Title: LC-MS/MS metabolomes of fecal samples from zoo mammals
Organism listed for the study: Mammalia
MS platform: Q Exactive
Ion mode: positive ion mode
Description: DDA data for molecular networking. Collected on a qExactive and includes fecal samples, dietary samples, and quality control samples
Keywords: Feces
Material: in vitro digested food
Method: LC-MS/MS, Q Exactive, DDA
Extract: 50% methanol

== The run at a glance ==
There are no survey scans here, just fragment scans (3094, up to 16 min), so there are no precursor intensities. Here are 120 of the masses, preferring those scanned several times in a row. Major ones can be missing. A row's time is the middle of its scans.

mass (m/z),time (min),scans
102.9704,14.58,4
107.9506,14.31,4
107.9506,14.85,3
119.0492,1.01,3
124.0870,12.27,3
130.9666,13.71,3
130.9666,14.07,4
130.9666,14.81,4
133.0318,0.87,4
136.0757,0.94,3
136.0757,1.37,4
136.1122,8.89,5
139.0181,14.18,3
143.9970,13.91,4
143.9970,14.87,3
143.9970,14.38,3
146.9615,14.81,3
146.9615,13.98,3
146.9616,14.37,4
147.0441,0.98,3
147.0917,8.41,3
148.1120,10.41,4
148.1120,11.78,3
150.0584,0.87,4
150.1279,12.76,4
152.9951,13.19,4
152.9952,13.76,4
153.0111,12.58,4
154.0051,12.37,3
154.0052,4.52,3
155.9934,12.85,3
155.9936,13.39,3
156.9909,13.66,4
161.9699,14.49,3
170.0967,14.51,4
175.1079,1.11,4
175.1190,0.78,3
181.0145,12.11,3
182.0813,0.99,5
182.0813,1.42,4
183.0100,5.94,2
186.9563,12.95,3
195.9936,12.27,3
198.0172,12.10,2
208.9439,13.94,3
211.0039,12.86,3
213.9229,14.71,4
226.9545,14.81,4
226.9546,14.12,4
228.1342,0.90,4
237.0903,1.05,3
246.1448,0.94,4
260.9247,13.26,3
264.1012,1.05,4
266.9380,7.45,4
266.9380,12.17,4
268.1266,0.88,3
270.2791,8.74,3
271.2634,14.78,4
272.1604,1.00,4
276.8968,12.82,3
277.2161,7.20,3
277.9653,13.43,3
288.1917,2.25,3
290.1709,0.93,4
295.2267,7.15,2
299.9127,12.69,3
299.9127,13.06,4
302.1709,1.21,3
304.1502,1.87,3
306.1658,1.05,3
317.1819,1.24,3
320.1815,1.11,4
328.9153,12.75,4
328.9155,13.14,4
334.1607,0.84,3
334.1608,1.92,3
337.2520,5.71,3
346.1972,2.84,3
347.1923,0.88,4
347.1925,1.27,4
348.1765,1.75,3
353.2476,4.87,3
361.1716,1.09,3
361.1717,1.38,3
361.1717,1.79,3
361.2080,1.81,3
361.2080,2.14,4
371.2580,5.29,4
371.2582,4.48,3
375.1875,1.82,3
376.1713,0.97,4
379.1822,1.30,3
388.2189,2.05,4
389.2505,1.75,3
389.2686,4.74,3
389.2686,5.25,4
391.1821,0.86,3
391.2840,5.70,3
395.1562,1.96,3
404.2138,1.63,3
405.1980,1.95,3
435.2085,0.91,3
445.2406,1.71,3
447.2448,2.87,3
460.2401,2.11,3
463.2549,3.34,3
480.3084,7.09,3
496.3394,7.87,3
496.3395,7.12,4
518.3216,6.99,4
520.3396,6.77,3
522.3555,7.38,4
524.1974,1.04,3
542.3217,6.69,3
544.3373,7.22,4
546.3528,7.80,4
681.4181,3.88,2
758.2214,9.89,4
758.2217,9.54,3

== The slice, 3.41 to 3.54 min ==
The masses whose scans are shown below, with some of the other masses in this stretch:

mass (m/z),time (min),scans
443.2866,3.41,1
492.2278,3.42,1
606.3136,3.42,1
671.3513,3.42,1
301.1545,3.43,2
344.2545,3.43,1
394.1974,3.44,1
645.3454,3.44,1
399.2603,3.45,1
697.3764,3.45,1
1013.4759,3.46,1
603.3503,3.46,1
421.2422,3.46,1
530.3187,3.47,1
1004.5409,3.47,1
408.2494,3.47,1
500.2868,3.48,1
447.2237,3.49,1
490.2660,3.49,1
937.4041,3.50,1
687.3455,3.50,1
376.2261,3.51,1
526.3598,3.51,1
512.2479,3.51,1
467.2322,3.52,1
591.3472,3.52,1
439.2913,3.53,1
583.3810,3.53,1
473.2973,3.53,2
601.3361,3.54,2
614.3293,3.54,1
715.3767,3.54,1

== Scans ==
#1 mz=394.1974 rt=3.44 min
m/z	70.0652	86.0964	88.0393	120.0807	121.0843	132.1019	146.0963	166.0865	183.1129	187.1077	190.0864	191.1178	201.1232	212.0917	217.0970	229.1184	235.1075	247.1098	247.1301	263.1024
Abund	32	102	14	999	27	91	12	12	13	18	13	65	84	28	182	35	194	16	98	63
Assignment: Ion C19H28N3O6+, likely [M+H]+ of C19H27N3O6; structure open. Likely class: Polypeptides.
Peak assignments:
  263.1024 C13H15N2O4+
  235.1075 C12H15N2O3+
  217.0970 C12H13N2O2+
  201.1232 C9H17N2O3+
  191.1178 C11H15N2O+
  132.1019 C6H14NO2+
  120.0807 C8H10N+
  86.0964 C5H12N+
Chance of each structure for C19H27N3O6 [M+H]+:
  Phe-Asp-Ile, CCC(C)C(NC(=O)C(CC(=O)O)NC(=O)C(N)Cc1ccccc1)C(=O)O: 0.19
  Phe-Asp-Leu, CC(C)CC(NC(=O)C(CC(=O)O)NC(=O)C(N)Cc1ccccc1)C(=O)O: 0.13
  not listed: 0.68

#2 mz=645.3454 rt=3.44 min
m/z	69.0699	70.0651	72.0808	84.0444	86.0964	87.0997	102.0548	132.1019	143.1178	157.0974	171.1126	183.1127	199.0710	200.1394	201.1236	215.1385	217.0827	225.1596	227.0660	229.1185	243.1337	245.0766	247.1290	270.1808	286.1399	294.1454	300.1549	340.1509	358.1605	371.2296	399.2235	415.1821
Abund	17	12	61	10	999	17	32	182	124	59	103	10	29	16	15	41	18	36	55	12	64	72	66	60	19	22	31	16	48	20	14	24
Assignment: Tentative composition C28H49N6O11+.
Peak assignments:
  358.1605 C15H24N3O7+
  270.1808 C13H24N3O3+
  247.1290 C10H19N2O5+
  245.0766 C9H13N2O6+
  243.1337 C11H19N2O4+
  227.0660 C9H11N2O5+
  215.1385 C10H19N2O3+
  171.1126 C8H15N2O2+
  157.0974 C7H13N2O2+
  143.1178 C7H15N2O+
  132.1019 C6H14NO2+
  86.0964 C5H12N+
  72.0808 C4H10N+
Chance of each structure for C28H48N6O11 [M+H]+:
  CC(C)CC(NC(=O)C(N)CCC(=O)O)C(=O)NC(C)C(=O)NC(C(=O)NC(C(=O)NC(CC(=O)O)C(=O)O)C(C)C)C(C)C: 0.13
  CCC(C)C(NC(=O)C(NC(=O)C(CCC(=O)O)NC(=O)C(N)CC(C)C)C(C)C)C(=O)NC(CC(=O)O)C(=O)NCC(=O)O (in silico): 0.06
  not listed: 0.81

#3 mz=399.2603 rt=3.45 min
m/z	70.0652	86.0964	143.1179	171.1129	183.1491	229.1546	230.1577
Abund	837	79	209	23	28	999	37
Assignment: [M+H]+ of C19H34N4O5; a weak lead is CCC(C)C(NC(=O)C1CCCN1C(=O)C(NC(=O)C(C)N)C(C)C)C(=O)O or something close to it.
Peak assignments:
  229.1546 C11H21N2O3+
  143.1179 C7H15N2O+
  86.0964 C5H12N+
  70.0652 C4H8N+
Chance of each structure for C19H34N4O5 [M+H]+:
  CCC(C)C(NC(=O)C1CCCN1C(=O)C(NC(=O)C(C)N)C(C)C)C(=O)O: 0.36
  CC(C)CC(NC(=O)C1CCCN1C(=O)C(NC(=O)C(C)N)C(C)C)C(=O)O (in silico): 0.03
  not listed: 0.61

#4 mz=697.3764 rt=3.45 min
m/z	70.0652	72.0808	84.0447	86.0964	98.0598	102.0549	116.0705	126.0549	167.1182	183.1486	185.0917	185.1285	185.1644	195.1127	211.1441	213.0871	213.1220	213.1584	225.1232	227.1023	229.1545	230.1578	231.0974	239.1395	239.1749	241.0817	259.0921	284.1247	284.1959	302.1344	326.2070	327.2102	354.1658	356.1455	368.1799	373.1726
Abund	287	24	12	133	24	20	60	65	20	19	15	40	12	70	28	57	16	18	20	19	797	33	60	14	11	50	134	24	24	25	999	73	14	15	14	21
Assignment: Small ions: 126.0549 C6H8NO2+, 116.0705 C5H10NO2+, 86.0964 C5H12N+, 70.0652 C4H8N+.

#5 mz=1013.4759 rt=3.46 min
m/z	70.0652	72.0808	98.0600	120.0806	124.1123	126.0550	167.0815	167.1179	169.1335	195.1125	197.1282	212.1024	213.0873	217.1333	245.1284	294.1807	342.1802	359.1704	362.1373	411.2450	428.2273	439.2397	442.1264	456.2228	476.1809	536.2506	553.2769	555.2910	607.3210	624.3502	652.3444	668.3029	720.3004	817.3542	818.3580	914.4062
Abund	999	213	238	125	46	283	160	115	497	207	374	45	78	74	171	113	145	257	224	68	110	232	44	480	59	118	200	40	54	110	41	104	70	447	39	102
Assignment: Small ions: 169.1335 C9H17N2O+, 167.1179 C9H15N2O+, 167.0815 C8H11N2O2+, 126.0550 C6H8NO2+, 120.0806 C8H10N+, 98.0600 C5H8NO+, 72.0808 C4H10N+, 70.0652 C4H8N+.

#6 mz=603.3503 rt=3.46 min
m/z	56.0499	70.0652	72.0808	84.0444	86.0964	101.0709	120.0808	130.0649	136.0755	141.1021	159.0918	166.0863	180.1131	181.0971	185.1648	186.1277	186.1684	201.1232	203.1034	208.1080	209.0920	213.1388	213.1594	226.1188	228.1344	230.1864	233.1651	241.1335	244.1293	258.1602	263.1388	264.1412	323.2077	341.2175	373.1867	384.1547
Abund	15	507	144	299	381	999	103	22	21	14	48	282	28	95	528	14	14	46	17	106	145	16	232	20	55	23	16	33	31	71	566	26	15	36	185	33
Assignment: Tentative composition C30H47N6O7+.
Peak assignments:
  373.1867 C19H25N4O4+
  263.1388 C14H19N2O3+
  258.1602 C15H20N3O+
  228.1344 C10H18N3O3+
  213.1594 C11H21N2O2+
  209.0920 C10H13N2O3+
  208.1080 C10H14N3O2+
  201.1232 C9H17N2O3+
  185.1648 C10H21N2O+
  181.0971 C9H13N2O2+
  166.0863 C9H12NO2+
  159.0918 C10H11N2+
  120.0808 C8H10N+
  101.0709 C4H9N2O+
  86.0964 C5H12N+
  84.0444 C4H6NO+
  72.0808 C4H10N+
  70.0652 C4H8N+

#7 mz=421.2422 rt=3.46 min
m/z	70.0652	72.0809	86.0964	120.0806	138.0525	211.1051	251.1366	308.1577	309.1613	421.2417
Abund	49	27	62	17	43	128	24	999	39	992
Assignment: Elutes with scan 3, and together they fit one molecule, C19H34N4O5, as [M+H]+ there and [M+Na]+ here. That would make the ion C19H34N4NaO5+.
Peak assignments:
  421.2417 C19H34N4NaO5+ (precursor)
  308.1577 C13H23N3NaO4+
  211.1051 C8H16N2NaO3+
  138.0525 C5H9NNaO2+
  86.0964 C5H12N+
  70.0652 C4H8N+
Chance of each structure for C19H34N4O5 [M+Na]+:
  CCC(C)C(NC(=O)C1CCCN1C(=O)C(NC(=O)C(C)N)C(C)C)C(=O)O: 0.06
  CCC(C)C(N)C(=O)NCC(=O)N1CCCC1C(=O)NC(CC(C)C)C(=O)O (in silico): 0.03
  CCC(C)C(N)C(=O)NCC(=O)N1CCCC1C(=O)NC(C(=O)O)C(C)CC (in silico): 0.03
  not listed: 0.88

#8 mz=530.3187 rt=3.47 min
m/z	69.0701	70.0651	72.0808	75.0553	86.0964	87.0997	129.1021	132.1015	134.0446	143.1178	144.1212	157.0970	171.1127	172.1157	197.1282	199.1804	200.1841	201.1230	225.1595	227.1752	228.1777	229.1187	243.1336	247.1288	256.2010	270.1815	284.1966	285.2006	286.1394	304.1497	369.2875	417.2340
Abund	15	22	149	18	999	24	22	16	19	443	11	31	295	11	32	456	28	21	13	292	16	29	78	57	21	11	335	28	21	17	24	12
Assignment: Composition C24H44N5O8+; not identified further.
Peak assignments:
  284.1966 C14H26N3O3+
  247.1288 C10H19N2O5+
  243.1336 C11H19N2O4+
  227.1752 C12H23N2O2+
  199.1804 C11H23N2O+
  171.1127 C8H15N2O2+
  143.1178 C7H15N2O+
  86.0964 C5H12N+
  72.0808 C4H10N+

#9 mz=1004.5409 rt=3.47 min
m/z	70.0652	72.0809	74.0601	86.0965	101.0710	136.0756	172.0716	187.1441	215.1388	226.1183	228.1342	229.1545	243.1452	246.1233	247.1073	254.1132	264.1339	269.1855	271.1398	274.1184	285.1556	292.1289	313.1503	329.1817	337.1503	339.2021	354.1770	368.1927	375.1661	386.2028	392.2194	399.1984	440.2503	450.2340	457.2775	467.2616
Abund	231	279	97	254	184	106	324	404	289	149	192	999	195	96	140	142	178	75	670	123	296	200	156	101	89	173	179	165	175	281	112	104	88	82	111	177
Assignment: Tentative composition C46H74N11O14+. Likely class: Polypeptides.
Peak assignments:
  392.2194 C21H26N7O+
  375.1661 C18H23N4O5+
  368.1927 C16H26N5O5+
  354.1770 C15H24N5O5+
  337.1503 C15H21N4O5+
  329.1817 C14H25N4O5+
  313.1503 C13H21N4O5+
  292.1289 C14H18N3O4+
  285.1556 C12H21N4O4+
  274.1184 C14H16N3O3+
  271.1398 C11H19N4O4+
  269.1855 C14H25N2O3+
  264.1339 C13H18N3O3+
  254.1132 C11H16N3O4+
  247.1073 C13H15N2O3+
  246.1233 C13H16N3O2+
  243.1452 C10H19N4O3+
  229.1545 C11H21N2O3+
  228.1342 C10H18N3O3+
  226.1183 C10H16N3O3+
  215.1388 C10H19N2O3+
  187.1441 C9H19N2O2+
  172.0716 C6H10N3O3+
  136.0756 C8H10NO+
  101.0710 C4H9N2O+
  86.0965 C5H12N+
  74.0601 C3H8NO+
  72.0809 C4H10N+
  70.0652 C4H8N+

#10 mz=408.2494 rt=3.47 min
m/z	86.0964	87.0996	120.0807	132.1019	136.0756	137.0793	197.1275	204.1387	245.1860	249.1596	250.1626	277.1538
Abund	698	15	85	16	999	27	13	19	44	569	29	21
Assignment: [M+H]+ of C21H33N3O5; a weak lead is Tyr-Leu-Ile, CCC(C)C(NC(=O)C(CC(C)C)NC(=O)C(N)Cc1ccc(O)cc1)C(=O)O or something close to it.
Peak assignments:
  249.1596 C14H21N2O2+
  245.1860 C12H25N2O3+
  136.0756 C8H10NO+
  120.0807 C8H10N+
  86.0964 C5H12N+
Chance of each structure for C21H33N3O5 [M+H]+:
  Tyr-Leu-Leu, CC(C)CC(NC(=O)C(CC(C)C)NC(=O)C(N)Cc1ccc(O)cc1)C(=O)O: 0.04
  Tyr-Leu-Ile, CCC(C)C(NC(=O)C(CC(C)C)NC(=O)C(N)Cc1ccc(O)cc1)C(=O)O: 0.04
  Neurotensin 11-13, CCC(C)C(NC(=O)C(N)Cc1ccc(O)cc1)C(=O)NC(CC(C)C)C(=O)O: 0.03
  Leu-Tyr-Ile, CCC(C)C(NC(=O)C(Cc1ccc(O)cc1)NC(=O)C(N)CC(C)C)C(=O)O: 0.03
  not listed: 0.86

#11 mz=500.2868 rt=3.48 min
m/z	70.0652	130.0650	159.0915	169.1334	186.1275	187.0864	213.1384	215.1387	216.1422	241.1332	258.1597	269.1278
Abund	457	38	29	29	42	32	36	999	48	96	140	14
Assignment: Composition C26H38N5O5+; not identified further. Likely class: Polypeptides.
Peak assignments:
  258.1597 C15H20N3O+
  241.1332 C15H17N2O+
  215.1387 C10H19N2O3+
  186.1275 C13H16N+
  70.0652 C4H8N+

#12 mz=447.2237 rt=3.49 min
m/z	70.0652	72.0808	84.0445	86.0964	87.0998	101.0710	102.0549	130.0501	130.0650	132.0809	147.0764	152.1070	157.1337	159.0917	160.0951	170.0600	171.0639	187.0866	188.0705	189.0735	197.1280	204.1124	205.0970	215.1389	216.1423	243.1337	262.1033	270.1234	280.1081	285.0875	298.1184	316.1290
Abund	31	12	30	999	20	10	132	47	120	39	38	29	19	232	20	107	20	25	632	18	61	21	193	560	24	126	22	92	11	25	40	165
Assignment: [M+H]+, C22H30N4O6, CCC(C)C(N)C(=O)NC(CCC(=O)O)C(=O)NC(Cc1c[nH]c2ccccc12)C(=O)O, Neogen [level 2] Stereochemistry is not determined.
Peak assignments:
  316.1290 C16H18N3O4+
  298.1184 C16H16N3O3+
  270.1234 C15H16N3O2+
  243.1337 C11H19N2O4+
  215.1389 C10H19N2O3+
  205.0970 C11H13N2O2+
  197.1280 C10H17N2O2+
  188.0705 C11H10NO2+
  187.0866 C11H11N2O+
  170.0600 C11H8NO+
  159.0917 C10H11N2+
  132.0809 C9H10N+
  130.0650 C9H8N+
  102.0549 C4H8NO2+
  86.0964 C5H12N+
  84.0445 C4H6NO+

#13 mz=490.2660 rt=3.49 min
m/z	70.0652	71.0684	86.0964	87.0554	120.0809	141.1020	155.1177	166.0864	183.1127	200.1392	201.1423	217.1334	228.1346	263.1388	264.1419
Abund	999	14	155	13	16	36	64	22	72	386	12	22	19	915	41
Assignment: Composition C24H36N5O6+; not identified further.
Peak assignments:
  263.1388 C14H19N2O3+
  200.1392 C9H18N3O2+
  183.1127 C9H15N2O2+
  155.1177 C8H15N2O+
  86.0964 C5H12N+
  70.0652 C4H8N+

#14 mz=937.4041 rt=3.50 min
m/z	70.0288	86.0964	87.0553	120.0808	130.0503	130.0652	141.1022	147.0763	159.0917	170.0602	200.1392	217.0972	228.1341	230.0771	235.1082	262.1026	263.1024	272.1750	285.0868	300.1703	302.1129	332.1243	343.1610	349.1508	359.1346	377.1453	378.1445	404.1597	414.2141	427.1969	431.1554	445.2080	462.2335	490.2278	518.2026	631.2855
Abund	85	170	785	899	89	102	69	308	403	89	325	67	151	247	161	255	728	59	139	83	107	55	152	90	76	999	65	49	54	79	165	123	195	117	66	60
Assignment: Ion C43H57N10O14+, likely [M+H]+ of C43H56N10O14; structure open. Likely class: Polypeptides.
Peak assignments:
  404.1597 C23H22N3O4+
  378.1445 C21H20N3O4+
  343.1610 C14H23N4O6+
  332.1243 C16H18N3O5+
  302.1129 C15H16N3O4+
  300.1703 C17H22N3O2+
  285.0868 C15H13N2O4+
  272.1750 C16H22N3O+
  263.1024 C13H15N2O4+
  262.1026 C9H16N3O6+
  235.1082 C12H15N2O3+
  230.0771 C8H12N3O5+
  228.1341 C10H18N3O3+
  217.0972 C12H13N2O2+
  200.1392 C9H18N3O2+
  170.0602 C11H8NO+
  159.0917 C10H11N2+
  147.0763 C5H11N2O3+
  141.1022 C7H13N2O+
  130.0652 C9H8N+
  130.0503 C5H8NO3+
  120.0808 C8H10N+
  87.0553 C3H7N2O+
  86.0964 C5H12N+
  70.0288 C3H4NO+

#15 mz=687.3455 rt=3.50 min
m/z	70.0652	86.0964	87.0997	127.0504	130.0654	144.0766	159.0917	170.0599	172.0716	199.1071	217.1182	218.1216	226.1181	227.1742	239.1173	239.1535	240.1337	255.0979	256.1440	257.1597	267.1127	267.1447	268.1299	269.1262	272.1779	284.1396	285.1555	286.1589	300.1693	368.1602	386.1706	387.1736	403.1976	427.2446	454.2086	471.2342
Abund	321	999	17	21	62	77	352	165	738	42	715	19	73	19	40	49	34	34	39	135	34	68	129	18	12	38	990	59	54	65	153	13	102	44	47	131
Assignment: Small ions: 172.0716 C6H10N3O3+, 159.0917 C10H11N2+, 144.0766 C5H10N3O2+, 130.0654 C9H8N+, 86.0964 C5H12N+, 70.0652 C4H8N+.

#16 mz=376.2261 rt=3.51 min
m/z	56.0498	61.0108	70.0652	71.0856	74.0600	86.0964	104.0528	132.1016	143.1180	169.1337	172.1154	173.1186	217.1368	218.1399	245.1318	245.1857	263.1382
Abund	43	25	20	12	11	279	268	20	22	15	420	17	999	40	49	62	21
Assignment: Ion C17H34N3O4S+, likely [M+H]+ of C17H33N3O4S; structure open. Likely class: Carboxylic acids and derivatives.
Peak assignments:
  245.1857 C12H25N2O3+
  245.1318 C11H21N2O2S+
  217.1368 C10H21N2OS+
  172.1154 C9H18NS+
  104.0528 C4H10NS+
  86.0964 C5H12N+
  56.0498 C3H6N+

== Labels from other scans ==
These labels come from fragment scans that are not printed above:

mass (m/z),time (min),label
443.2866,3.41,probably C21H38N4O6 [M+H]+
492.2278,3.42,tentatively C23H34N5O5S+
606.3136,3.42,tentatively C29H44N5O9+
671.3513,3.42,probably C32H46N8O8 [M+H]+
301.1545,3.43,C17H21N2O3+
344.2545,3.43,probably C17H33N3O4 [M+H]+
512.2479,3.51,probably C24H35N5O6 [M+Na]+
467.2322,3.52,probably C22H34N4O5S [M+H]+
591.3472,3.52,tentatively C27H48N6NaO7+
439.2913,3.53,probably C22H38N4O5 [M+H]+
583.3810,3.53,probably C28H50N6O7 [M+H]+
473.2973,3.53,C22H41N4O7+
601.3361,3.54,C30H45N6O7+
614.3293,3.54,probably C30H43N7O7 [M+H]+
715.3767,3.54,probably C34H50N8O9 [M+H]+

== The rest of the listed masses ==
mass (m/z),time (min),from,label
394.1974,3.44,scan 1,probably C19H27N3O6 [M+H]+
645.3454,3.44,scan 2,tentatively C28H49N6O11+
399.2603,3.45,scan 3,"tentatively CCC(C)C(NC(=O)C1CCCN1C(=O)C(NC(=O)C(C)N)C(C)C)C(=O)O or an isomer, C19H34N4O5 [M+H]+"
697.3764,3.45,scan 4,not assigned
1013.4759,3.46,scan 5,not assigned
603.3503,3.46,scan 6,tentatively C30H47N6O7+
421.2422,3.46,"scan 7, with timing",probably [M+Na]+ of the molecule that gives 399.2603 (C19H34N4O5)
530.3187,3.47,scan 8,C24H44N5O8+
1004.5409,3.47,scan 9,tentatively C46H74N11O14+
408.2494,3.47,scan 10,"tentatively Tyr-Leu-Ile or an isomer, C21H33N3O5 [M+H]+"
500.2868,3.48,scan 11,C26H38N5O5+
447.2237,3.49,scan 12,"putatively Neogen or an isomer, C22H30N4O6 [M+H]+"
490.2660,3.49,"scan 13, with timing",probably [M+H]+ of the molecule that gives 512.2479 (C24H35N5O6)
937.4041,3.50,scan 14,probably C43H56N10O14 [M+H]+
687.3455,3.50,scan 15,not assigned
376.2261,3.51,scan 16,probably C17H33N3O4S [M+H]+
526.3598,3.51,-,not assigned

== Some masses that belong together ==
- At 3.45 min, 2 masses probably come from one molecule, tentatively CCC(C)C(NC(=O)C1CCCN1C(=O)C(NC(=O)C(C)N)C(C)C)C(=O)O or an isomer (C19H34N4O5): 399.2603 [M+H]+ and 421.2422 [M+Na]+.
- At 3.51 min, 2 masses probably come from one molecule, C24H35N5O6: 512.2479 [M+Na]+ and 490.2660 [M+H]+.